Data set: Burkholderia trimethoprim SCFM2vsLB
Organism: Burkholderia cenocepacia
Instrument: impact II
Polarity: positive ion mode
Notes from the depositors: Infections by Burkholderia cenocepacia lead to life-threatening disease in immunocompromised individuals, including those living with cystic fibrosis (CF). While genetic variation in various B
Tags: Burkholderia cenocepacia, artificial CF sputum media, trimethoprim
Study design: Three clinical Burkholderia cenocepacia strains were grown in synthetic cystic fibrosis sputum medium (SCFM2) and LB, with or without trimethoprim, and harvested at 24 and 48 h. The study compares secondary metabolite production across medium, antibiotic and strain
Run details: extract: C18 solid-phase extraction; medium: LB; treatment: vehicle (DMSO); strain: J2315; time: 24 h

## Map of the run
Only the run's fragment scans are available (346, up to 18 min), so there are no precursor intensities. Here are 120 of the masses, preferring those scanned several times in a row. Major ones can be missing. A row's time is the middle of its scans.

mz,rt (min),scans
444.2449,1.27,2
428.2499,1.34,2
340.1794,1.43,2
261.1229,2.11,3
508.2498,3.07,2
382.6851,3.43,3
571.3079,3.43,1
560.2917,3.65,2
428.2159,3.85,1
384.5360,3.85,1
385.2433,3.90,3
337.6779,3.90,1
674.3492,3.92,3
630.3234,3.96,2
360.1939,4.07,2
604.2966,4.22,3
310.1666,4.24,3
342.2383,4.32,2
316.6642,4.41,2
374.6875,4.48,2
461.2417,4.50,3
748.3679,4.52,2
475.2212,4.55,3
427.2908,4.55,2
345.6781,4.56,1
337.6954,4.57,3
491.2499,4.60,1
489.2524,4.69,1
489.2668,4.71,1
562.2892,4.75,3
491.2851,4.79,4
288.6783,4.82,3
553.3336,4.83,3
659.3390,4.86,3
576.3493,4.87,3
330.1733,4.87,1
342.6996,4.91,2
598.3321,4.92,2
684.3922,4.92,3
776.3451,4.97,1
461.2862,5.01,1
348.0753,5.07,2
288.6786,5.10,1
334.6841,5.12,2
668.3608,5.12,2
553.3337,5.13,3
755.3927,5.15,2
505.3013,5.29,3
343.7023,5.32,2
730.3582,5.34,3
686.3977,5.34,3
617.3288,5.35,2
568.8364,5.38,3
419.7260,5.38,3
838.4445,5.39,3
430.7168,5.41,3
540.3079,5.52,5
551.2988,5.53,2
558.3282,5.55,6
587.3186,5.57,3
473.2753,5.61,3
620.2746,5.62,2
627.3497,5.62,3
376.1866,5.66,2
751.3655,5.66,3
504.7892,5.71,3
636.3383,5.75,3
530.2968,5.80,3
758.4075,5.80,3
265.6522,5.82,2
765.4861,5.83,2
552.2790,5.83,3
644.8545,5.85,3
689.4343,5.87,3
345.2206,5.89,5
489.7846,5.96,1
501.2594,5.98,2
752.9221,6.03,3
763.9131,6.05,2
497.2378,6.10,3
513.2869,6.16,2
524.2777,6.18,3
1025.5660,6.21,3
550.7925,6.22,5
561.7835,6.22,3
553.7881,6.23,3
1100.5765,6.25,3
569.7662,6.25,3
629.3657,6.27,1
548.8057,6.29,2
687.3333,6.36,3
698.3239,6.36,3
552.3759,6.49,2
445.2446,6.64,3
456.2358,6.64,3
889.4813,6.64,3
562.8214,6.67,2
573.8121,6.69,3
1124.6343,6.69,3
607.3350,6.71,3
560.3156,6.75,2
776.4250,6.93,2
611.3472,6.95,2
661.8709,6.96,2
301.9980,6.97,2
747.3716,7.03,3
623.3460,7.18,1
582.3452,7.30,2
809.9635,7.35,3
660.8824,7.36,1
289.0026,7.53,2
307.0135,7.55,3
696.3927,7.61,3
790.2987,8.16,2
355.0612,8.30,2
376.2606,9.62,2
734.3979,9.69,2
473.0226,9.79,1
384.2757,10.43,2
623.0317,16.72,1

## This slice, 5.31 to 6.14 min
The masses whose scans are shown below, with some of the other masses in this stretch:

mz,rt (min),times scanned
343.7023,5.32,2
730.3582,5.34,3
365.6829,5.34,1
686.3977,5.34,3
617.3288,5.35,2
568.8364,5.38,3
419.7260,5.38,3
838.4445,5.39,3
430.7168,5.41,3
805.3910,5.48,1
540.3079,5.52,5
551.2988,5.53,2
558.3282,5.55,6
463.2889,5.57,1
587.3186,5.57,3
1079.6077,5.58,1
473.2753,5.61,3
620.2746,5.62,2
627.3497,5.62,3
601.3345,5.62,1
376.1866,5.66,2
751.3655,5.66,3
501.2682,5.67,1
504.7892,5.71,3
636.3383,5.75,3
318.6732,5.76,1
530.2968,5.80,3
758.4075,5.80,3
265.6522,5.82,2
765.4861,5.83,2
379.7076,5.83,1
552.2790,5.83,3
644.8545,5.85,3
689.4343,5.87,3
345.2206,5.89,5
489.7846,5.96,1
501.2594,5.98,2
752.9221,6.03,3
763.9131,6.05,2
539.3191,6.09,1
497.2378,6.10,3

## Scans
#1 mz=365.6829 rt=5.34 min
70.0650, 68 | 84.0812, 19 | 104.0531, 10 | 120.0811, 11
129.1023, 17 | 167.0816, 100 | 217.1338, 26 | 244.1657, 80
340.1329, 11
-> Small ions: 84.0812 C5H10N+, 70.0650 C4H8N+. Possible markers: 84.0812 (lysine or pipecolate immonium), 70.0650 (proline immonium). Formula: undetermined. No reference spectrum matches.

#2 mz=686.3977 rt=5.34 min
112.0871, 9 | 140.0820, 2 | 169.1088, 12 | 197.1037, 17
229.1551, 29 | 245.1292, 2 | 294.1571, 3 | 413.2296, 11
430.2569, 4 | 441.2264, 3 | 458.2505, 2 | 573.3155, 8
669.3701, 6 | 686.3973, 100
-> [M+H]+ of C33H51N9O7; a weak lead is CCC(C)C(NC(=O)C1CCCN1C(=O)C(Cc1ccccc1)NC(=O)C1CCCN1C(=O)CNC(=O)C(N)CCCNC(=N)N)C(=O)O or something close to it. Estimated probability 0.66.
Fragment ions:
  112.0871 = C5H10N3+
  140.0820 = C6H10N3O+
  169.1088 = C7H13N4O+
  229.1551 = C11H21N2O3+
  669.3701 = C33H49N8O7+ loss of NH3
  686.3973 = C33H52N9O7+ (precursor)

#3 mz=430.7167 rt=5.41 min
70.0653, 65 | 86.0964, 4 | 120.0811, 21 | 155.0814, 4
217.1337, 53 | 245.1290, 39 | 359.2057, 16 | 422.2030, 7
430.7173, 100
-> Small ions: 120.0811 C8H10N+, 86.0964 C5H12N+, 70.0653 C4H8N+. Possible markers: 120.0811 (phenylalanine immonium), 70.0653 (proline immonium). Formula: undetermined. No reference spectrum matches.

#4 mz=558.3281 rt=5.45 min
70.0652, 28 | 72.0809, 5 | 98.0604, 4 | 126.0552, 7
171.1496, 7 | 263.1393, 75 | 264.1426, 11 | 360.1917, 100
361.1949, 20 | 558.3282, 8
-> [M+H]+ of C29H43N5O6; probably CC(C)C(N)C(=O)NC(C(=O)N1CCCC1C(=O)N1CCCC1C(=O)NC(Cc1ccccc1)C(=O)O)C(C)C or a near isomer. Estimated probability 0.79.
Fragment ions:
  70.0652 = C4H8N+
  72.0809 = C4H10N+
  98.0604 = C5H8NO+
  126.0552 = C6H8NO2+
  171.1496 = C9H19N2O+
  263.1393 = C14H19N2O3+
  558.3282 = C29H44N5O6+ (precursor)

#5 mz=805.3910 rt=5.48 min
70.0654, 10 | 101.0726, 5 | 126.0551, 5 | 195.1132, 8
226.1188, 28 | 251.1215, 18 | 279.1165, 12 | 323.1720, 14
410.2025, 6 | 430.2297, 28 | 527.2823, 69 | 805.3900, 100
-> Likely formula C37H56N8O10S ([M+H]+, ion C37H57N8O10S+). Estimated probability 0.76.
Fragment ions:
  70.0654 = C4H8N+
  101.0726 = C4H9N2O+
  126.0551 = C6H8NO2+
  226.1188 = C10H16N3O3+
  805.3900 = C37H57N8O10S+ (precursor)
Possible structures for C37H56N8O10S [M+H]+ (probability):
  CSCCC(N)C(=O)NC(Cc1ccccc1)C(=O)N1CCCC1C(=O)N1CCCC1C(=O)NC(CCC(N)=O)C(=O)NC(CO)C(=O)NC(C(=O)O)C(C)C (in silico) 0.10
  not listed 0.90

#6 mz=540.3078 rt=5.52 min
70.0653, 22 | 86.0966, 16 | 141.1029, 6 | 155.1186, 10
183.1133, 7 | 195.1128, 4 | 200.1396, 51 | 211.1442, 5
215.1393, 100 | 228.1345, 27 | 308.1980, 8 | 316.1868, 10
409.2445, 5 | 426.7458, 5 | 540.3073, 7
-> Small ions: 86.0966 C5H12N+, 70.0653 C4H8N+. Possible markers: 86.0966 (leucine or isoleucine immonium), 70.0653 (proline immonium). Formula: undetermined. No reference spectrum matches.

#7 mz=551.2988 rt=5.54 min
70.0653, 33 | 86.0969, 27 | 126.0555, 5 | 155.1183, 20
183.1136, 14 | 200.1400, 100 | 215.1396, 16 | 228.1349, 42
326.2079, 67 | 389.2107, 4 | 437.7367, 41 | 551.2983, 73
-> Small ions: 86.0969 C5H12N+, 70.0653 C4H8N+. Possible markers: 86.0969 (leucine or isoleucine immonium), 70.0653 (proline immonium). Formula: undetermined. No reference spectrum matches.

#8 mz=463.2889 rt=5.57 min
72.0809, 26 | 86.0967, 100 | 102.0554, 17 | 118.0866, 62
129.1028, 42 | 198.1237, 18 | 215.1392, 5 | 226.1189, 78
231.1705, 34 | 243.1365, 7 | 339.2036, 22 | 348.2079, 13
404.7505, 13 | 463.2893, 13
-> Small ions: 118.0866 C5H12NO2+, 102.0554 C4H8NO2+, 86.0967 C5H12N+, 72.0809 C4H10N+. Possible markers: 86.0967 (leucine or isoleucine immonium). Formula: undetermined. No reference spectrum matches.

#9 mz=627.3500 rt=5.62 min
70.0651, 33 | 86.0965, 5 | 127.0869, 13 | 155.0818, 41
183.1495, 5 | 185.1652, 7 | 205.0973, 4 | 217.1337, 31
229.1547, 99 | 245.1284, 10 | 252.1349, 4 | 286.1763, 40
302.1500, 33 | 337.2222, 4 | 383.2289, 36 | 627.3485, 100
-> [M+H]+ of C32H46N6O7; a weak lead is Isoleucine, L-prolyl-phenylalanyl-prolylglycyl-prolyl-, CCC(C)C(NC(=O)C1CCCN1C(=O)CNC(=O)C1CCCN1C(=O)C(Cc1ccccc1)NC(=O)C1CCCN1)C(=O)O or something close to it. Estimated probability 0.70. Class: Polypeptides.
Fragment ions:
  70.0651 = C4H8N+
  86.0965 = C5H12N+
  127.0869 = C6H11N2O+
  155.0818 = C7H11N2O2+
  183.1495 = C10H19N2O+
  185.1652 = C10H21N2O+
  205.0973 = C11H13N2O2+
  217.1337 = C13H17N2O+
  229.1547 = C11H21N2O3+
  245.1284 = C14H17N2O2+
  252.1349 = C12H18N3O3+
  286.1763 = C13H24N3O4+
  302.1500 = C16H20N3O3+
  627.3485 = C32H47N6O7+ (precursor)

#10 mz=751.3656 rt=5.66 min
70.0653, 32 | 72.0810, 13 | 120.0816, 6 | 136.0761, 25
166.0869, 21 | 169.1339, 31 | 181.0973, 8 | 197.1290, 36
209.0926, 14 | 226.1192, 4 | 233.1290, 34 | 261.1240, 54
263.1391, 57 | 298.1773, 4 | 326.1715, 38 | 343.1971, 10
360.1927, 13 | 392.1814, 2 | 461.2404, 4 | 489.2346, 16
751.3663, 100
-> [M+H]+ of C38H50N6O10; probably CC(C)C(NC(=O)C1CCCN1C(=O)C(N)Cc1ccc(O)cc1)C(=O)NC(CCC(=O)O)C(=O)N1CCCC1C(=O)NC(Cc1ccccc1)C(=O)O or a near isomer. Estimated probability 0.71.
Fragment ions:
  70.0653 = C4H8N+
  72.0810 = C4H10N+
  120.0816 = C8H10N+
  136.0761 = C8H10NO+
  166.0869 = C9H12NO2+
  169.1339 = C9H17N2O+
  181.0973 = C9H13N2O2+
  197.1290 = C10H17N2O2+
  209.0926 = C10H13N2O3+
  226.1192 = C10H16N3O3+
  233.1290 = C13H17N2O2+
  261.1240 = C14H17N2O3+
  263.1391 = C14H19N2O3+
  751.3663 = C38H51N6O10+ (precursor)

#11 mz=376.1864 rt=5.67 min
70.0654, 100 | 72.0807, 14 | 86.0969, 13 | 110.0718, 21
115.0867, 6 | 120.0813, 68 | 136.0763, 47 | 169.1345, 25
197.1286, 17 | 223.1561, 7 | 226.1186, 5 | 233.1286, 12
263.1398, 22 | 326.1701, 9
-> Likely formula C19H25N3O5 ([M+H]+, ion C19H26N3O5+). Estimated probability 0.86.
Fragment ions:
  70.0654 = C4H8N+
  72.0807 = C4H10N+
  86.0969 = C5H12N+
  110.0718 = C5H8N3+
  115.0867 = C5H11N2O+
  120.0813 = C8H10N+
  136.0763 = C8H10NO+
  169.1345 = C9H17N2O+
  197.1286 = C10H17N2O2+ loss of C9H9NO3
  226.1186 = C10H16N3O3+ loss of C9H10O2
  233.1286 = C13H17N2O2+ loss of C6H9NO3
  263.1398 = C14H19N2O3+ loss of C5H7NO2
  326.1701 = C15H24N3O5+ loss of C4H2

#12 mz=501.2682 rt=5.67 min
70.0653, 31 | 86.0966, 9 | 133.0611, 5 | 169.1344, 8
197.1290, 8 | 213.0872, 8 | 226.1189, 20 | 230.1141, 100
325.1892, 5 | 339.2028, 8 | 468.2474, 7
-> Likely formula C21H36N6O8 ([M+H]+, ion C21H37N6O8+). Estimated probability 0.80.
Fragment ions:
  70.0653 = C4H8N+
  86.0966 = C5H12N+
  133.0611 = C4H9N2O3+
  169.1344 = C9H17N2O+
  197.1290 = C10H17N2O2+
  226.1189 = C10H16N3O3+
  230.1141 = C9H16N3O4+

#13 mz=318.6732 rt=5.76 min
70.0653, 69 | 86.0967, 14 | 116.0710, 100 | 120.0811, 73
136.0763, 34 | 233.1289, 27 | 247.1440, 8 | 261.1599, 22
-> Small ions: 116.0710 C5H10NO2+, 86.0967 C5H12N+, 70.0653 C4H8N+. Possible markers: 70.0653 (proline immonium). Formula: undetermined. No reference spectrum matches.

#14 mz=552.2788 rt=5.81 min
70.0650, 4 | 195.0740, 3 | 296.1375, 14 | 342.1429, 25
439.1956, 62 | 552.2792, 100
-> [M+Na]+ of C27H39N5O6; a weak lead is CC(C)CC(NC(=O)C1CCCN1C(=O)C(Cc1ccccc1)NC(=O)C1CCCN1C(=O)CN)C(=O)O or something close to it. Estimated probability 0.52.
Fragment ions:
  70.0650 = C4H8N+
  552.2792 = C27H39N5NaO6+ (precursor)

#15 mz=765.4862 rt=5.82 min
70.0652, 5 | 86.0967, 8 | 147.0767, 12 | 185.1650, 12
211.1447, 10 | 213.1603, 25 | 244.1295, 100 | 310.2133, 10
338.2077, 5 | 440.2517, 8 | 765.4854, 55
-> Likely formula C37H64N8O9 ([M+H]+, ion C37H65N8O9+). Estimated probability 0.75.
Fragment ions:
  70.0652 = C4H8N+
  86.0967 = C5H12N+
  147.0767 = C5H11N2O3+
  185.1650 = C10H21N2O+
  211.1447 = C11H19N2O2+
  213.1603 = C11H21N2O2+
  765.4854 = C37H65N8O9+ (precursor)

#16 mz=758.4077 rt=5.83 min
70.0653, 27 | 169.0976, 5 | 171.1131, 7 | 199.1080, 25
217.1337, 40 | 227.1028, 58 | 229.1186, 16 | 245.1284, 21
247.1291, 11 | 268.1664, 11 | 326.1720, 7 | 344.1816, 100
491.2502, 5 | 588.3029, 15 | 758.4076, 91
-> Likely formula C37H55N7O10 ([M+H]+, ion C37H56N7O10+). Estimated probability 0.82.
Fragment ions:
  70.0653 = C4H8N+
  169.0976 = C8H13N2O2+
  171.1131 = C8H15N2O2+
  199.1080 = C9H15N2O3+
  217.1337 = C13H17N2O+
  245.1284 = C14H17N2O2+
  758.4076 = C37H56N7O10+ (precursor)
Possible structures for C37H55N7O10 [M+H]+ (probability):
  CC(NC(=O)C(N)C(C)C)C(=O)N1CCCC1C(=O)NC(Cc1ccccc1)C(=O)N1CCCC1C(=O)NC(CCC(=O)O)C(=O)NC(C(=O)O)C(C)C (in silico) 0.15
  not listed 0.85

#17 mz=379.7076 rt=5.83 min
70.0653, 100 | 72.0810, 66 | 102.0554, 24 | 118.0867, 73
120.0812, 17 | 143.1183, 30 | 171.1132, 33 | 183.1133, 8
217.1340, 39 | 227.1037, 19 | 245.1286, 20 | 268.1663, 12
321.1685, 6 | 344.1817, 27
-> Small ions: 118.0867 C5H12NO2+, 102.0554 C4H8NO2+, 72.0810 C4H10N+, 70.0653 C4H8N+. Possible markers: 70.0653 (proline immonium). Formula: undetermined. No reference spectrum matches.

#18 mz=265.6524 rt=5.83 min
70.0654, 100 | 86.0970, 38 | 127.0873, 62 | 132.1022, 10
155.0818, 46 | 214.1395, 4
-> Formula: undetermined. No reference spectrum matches.

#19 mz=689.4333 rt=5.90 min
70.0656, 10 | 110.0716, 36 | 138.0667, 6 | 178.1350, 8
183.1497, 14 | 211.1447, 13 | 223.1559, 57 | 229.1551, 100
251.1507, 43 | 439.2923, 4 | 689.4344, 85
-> [M+H]+ of C34H56N8O7; a weak lead is CC(C)CC(NC(=O)C1CCCN1C(=O)C(CC(C)C)NC(=O)C1CCCN1C(=O)C(CC(C)C)NC(=O)C(N)Cc1cnc[nH]1)C(=O)O or something close to it. Estimated probability 0.51.
Fragment ions:
  70.0656 = C4H8N+
  110.0716 = C5H8N3+
  138.0667 = C6H8N3O+
  183.1497 = C10H19N2O+
  211.1447 = C11H19N2O2+
  229.1551 = C11H21N2O3+
  689.4344 = C34H57N8O7+ (precursor)
Possible structures for C34H56N8O7 [M+H]+ (probability):
  CC(C)CC(NC(=O)C1CCCN1C(=O)C(CC(C)C)NC(=O)C1CCCN1C(=O)C(CC(C)C)NC(=O)C(N)Cc1cnc[nH]1)C(=O)O 0.31
  CC(C)CC(N)C(=O)NC(Cc1cnc[nH]1)C(=O)NC(CC(C)C)C(=O)N1CCCC1C(=O)NC(CC(C)C)C(=O)N1CCCC1C(=O)O 0.04
  not listed 0.65

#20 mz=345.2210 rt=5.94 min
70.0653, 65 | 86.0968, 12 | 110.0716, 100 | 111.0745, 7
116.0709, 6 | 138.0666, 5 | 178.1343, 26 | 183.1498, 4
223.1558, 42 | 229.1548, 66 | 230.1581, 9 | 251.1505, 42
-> Small ions: 116.0709 C5H10NO2+, 86.0968 C5H12N+, 70.0653 C4H8N+. Possible markers: 70.0653 (proline immonium). Formula: undetermined. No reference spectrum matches.

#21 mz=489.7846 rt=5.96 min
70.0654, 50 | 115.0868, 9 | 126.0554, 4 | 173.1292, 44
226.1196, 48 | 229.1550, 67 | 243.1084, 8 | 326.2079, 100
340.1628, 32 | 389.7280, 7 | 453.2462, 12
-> Small ions: 115.0868 C5H11N2O+, 70.0654 C4H8N+. Possible markers: 70.0654 (proline immonium). Formula: undetermined. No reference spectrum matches.

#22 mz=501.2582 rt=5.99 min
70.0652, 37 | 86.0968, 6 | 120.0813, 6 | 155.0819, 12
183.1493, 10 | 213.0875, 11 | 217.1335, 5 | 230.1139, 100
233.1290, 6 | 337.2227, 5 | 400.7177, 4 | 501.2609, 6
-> Small ions: 86.0968 C5H12N+, 70.0652 C4H8N+. Possible markers: 70.0652 (proline immonium). Formula: undetermined. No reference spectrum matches.

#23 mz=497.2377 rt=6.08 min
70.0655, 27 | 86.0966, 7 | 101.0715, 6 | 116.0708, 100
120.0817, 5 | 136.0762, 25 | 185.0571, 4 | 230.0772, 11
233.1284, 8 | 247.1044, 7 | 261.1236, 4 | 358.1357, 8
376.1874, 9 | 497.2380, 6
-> Small ions: 116.0708 C5H10NO2+, 101.0715 C4H9N2O+, 86.0966 C5H12N+, 70.0655 C4H8N+. Possible markers: 70.0655 (proline immonium). Formula: undetermined. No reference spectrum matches.

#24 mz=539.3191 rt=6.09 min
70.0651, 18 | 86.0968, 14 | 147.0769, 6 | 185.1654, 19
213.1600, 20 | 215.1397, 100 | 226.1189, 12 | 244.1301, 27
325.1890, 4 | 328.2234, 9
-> Small ions: 86.0968 C5H12N+, 70.0651 C4H8N+. Possible markers: 70.0651 (proline immonium). Formula: undetermined. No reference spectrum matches.

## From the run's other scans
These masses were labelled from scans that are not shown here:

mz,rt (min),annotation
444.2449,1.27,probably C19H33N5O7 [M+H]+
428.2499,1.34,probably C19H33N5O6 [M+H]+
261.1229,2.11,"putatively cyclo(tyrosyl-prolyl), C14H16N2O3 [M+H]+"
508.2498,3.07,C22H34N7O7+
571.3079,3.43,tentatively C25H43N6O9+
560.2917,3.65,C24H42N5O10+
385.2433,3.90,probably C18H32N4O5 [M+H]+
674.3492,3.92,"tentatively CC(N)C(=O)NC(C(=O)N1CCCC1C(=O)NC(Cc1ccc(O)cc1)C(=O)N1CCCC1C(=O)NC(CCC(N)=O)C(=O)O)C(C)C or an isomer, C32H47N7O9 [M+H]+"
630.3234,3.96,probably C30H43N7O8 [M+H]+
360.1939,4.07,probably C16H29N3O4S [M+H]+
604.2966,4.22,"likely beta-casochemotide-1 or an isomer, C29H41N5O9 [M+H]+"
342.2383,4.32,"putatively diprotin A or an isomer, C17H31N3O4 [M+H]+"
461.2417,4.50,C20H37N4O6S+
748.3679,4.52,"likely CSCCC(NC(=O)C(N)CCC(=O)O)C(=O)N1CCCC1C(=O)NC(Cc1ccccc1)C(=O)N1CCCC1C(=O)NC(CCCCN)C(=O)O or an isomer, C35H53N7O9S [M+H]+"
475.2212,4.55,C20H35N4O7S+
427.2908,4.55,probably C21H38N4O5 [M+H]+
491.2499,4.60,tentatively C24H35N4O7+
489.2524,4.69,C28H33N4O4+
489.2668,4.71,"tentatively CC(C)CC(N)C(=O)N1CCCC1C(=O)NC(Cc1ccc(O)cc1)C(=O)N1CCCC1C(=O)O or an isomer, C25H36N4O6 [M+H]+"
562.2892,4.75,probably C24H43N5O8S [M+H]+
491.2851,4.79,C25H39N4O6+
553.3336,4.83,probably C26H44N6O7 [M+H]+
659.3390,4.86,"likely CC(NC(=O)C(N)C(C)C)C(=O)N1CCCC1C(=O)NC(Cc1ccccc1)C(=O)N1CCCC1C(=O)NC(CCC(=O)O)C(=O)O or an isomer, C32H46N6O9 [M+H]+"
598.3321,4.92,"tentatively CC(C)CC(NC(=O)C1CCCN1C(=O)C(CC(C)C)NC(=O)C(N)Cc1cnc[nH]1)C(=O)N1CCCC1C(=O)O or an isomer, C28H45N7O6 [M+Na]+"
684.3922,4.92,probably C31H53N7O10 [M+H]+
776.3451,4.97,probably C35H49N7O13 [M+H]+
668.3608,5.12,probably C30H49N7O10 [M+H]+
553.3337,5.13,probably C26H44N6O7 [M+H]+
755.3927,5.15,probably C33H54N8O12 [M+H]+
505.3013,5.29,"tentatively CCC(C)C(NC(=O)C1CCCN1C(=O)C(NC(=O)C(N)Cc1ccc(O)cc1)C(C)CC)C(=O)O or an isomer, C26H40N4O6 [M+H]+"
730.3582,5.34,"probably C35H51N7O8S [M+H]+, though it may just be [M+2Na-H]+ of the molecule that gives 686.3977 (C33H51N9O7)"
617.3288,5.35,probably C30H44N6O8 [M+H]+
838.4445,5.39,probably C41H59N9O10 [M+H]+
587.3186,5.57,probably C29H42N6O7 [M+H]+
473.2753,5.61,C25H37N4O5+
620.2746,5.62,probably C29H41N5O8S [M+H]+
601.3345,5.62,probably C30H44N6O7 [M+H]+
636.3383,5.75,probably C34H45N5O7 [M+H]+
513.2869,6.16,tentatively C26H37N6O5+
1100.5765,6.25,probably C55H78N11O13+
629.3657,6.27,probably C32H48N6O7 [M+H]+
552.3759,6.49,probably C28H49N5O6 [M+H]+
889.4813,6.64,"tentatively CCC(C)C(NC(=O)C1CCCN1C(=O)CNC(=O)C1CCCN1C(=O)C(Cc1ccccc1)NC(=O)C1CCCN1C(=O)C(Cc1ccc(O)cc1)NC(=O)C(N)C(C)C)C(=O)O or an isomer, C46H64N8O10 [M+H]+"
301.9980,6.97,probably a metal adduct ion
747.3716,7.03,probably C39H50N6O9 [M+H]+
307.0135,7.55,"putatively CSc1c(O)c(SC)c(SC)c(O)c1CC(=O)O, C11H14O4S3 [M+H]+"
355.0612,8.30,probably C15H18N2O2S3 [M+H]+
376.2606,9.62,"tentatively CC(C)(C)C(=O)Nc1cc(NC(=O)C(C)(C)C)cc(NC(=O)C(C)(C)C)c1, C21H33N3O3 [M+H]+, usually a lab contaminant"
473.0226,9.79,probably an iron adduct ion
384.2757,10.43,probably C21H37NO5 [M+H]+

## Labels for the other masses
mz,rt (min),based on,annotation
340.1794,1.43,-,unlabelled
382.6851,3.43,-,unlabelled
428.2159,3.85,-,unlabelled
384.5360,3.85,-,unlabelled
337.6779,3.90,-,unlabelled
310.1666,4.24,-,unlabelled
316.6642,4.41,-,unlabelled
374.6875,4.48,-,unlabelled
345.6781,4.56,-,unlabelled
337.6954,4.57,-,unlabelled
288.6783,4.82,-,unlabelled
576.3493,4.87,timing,probably [M+H]+ of the molecule that gives 598.3321 (C28H45N7O6)
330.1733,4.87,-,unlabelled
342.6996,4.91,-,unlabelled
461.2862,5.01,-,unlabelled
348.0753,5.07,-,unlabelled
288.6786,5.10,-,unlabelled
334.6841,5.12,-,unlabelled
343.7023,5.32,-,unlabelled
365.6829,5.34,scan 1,unlabelled
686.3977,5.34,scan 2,"tentatively CCC(C)C(NC(=O)C1CCCN1C(=O)C(Cc1ccccc1)NC(=O)C1CCCN1C(=O)CNC(=O)C(N)CCCNC(=N)N)C(=O)O or an isomer, C33H51N9O7 [M+H]+"
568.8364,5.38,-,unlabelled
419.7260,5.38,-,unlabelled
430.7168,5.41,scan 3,unlabelled
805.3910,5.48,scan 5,probably C37H56N8O10S [M+H]+
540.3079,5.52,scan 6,unlabelled
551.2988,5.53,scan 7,unlabelled
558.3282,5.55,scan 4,"likely CC(C)C(N)C(=O)NC(C(=O)N1CCCC1C(=O)N1CCCC1C(=O)NC(Cc1ccccc1)C(=O)O)C(C)C or an isomer, C29H43N5O6 [M+H]+"
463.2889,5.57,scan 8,unlabelled
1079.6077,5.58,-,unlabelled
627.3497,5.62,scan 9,"tentatively Isoleucine, L-prolyl-phenylalanyl-prolylglycyl-prolyl- or an isomer, C32H46N6O7 [M+H]+"
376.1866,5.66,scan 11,probably C19H25N3O5 [M+H]+
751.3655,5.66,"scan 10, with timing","likely CC(C)C(NC(=O)C1CCCN1C(=O)C(N)Cc1ccc(O)cc1)C(=O)NC(CCC(=O)O)C(=O)N1CCCC1C(=O)NC(Cc1ccccc1)C(=O)O or an isomer, C38H50N6O10 [M+H]+, though it may just be [2M+H]+ of the molecule that gives 376.1866 (C19H25N3O5)"
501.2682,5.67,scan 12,probably C21H36N6O8 [M+H]+
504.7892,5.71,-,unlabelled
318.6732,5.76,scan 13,unlabelled
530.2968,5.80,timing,probably [M+H]+ of the molecule that gives 552.2790 (C27H39N5O6)
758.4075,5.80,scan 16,probably C37H55N7O10 [M+H]+
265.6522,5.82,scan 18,unlabelled
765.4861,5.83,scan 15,probably C37H64N8O9 [M+H]+
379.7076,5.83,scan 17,unlabelled
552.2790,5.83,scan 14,"tentatively CC(C)CC(NC(=O)C1CCCN1C(=O)C(Cc1ccccc1)NC(=O)C1CCCN1C(=O)CN)C(=O)O or an isomer, C27H39N5O6 [M+Na]+"
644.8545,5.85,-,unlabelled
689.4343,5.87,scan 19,"tentatively CC(C)CC(NC(=O)C1CCCN1C(=O)C(CC(C)C)NC(=O)C1CCCN1C(=O)C(CC(C)C)NC(=O)C(N)Cc1cnc[nH]1)C(=O)O or an isomer, C34H56N8O7 [M+H]+"
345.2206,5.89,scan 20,unlabelled
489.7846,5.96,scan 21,unlabelled
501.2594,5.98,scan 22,unlabelled
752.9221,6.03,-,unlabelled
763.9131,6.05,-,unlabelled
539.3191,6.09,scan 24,unlabelled
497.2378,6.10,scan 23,unlabelled
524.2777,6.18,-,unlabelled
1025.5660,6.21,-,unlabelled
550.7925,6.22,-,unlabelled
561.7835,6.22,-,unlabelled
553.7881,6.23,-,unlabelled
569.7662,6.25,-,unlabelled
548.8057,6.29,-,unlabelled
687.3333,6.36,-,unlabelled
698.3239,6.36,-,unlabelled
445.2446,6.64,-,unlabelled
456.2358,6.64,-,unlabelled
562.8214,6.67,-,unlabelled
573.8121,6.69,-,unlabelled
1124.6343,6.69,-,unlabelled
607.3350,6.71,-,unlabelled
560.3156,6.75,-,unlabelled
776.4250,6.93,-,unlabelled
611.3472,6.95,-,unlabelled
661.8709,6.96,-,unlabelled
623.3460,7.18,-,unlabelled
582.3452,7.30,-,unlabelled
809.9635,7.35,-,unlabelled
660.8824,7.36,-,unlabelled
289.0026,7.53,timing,probably [M+H-H2O]+ of the molecule that gives 307.0135 (putatively CSc1c(O)c(SC)c(SC)c(O)c1CC(=O)O)
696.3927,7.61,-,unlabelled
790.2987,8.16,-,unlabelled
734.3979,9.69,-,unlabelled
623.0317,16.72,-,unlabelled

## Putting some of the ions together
- At 4.92 min, 2 masses probably come from one molecule, tentatively CC(C)CC(NC(=O)C1CCCN1C(=O)C(CC(C)C)NC(=O)C(N)Cc1cnc[nH]1)C(=O)N1CCCC1C(=O)O or an isomer (C28H45N7O6): 598.3321 [M+Na]+ and 576.3493 [M+H]+.
- At 5.83 min, 2 masses probably come from one molecule, tentatively CC(C)CC(NC(=O)C1CCCN1C(=O)C(Cc1ccccc1)NC(=O)C1CCCN1C(=O)CN)C(=O)O or an isomer (C27H39N5O6): 552.2790 [M+Na]+ and 530.2968 [M+H]+.
- At 7.55 min, 2 masses probably come from one molecule, putatively CSc1c(O)c(SC)c(SC)c(O)c1CC(=O)O (C11H14O4S3): 307.0135 [M+H]+ and 289.0026 [M+H-H2O]+.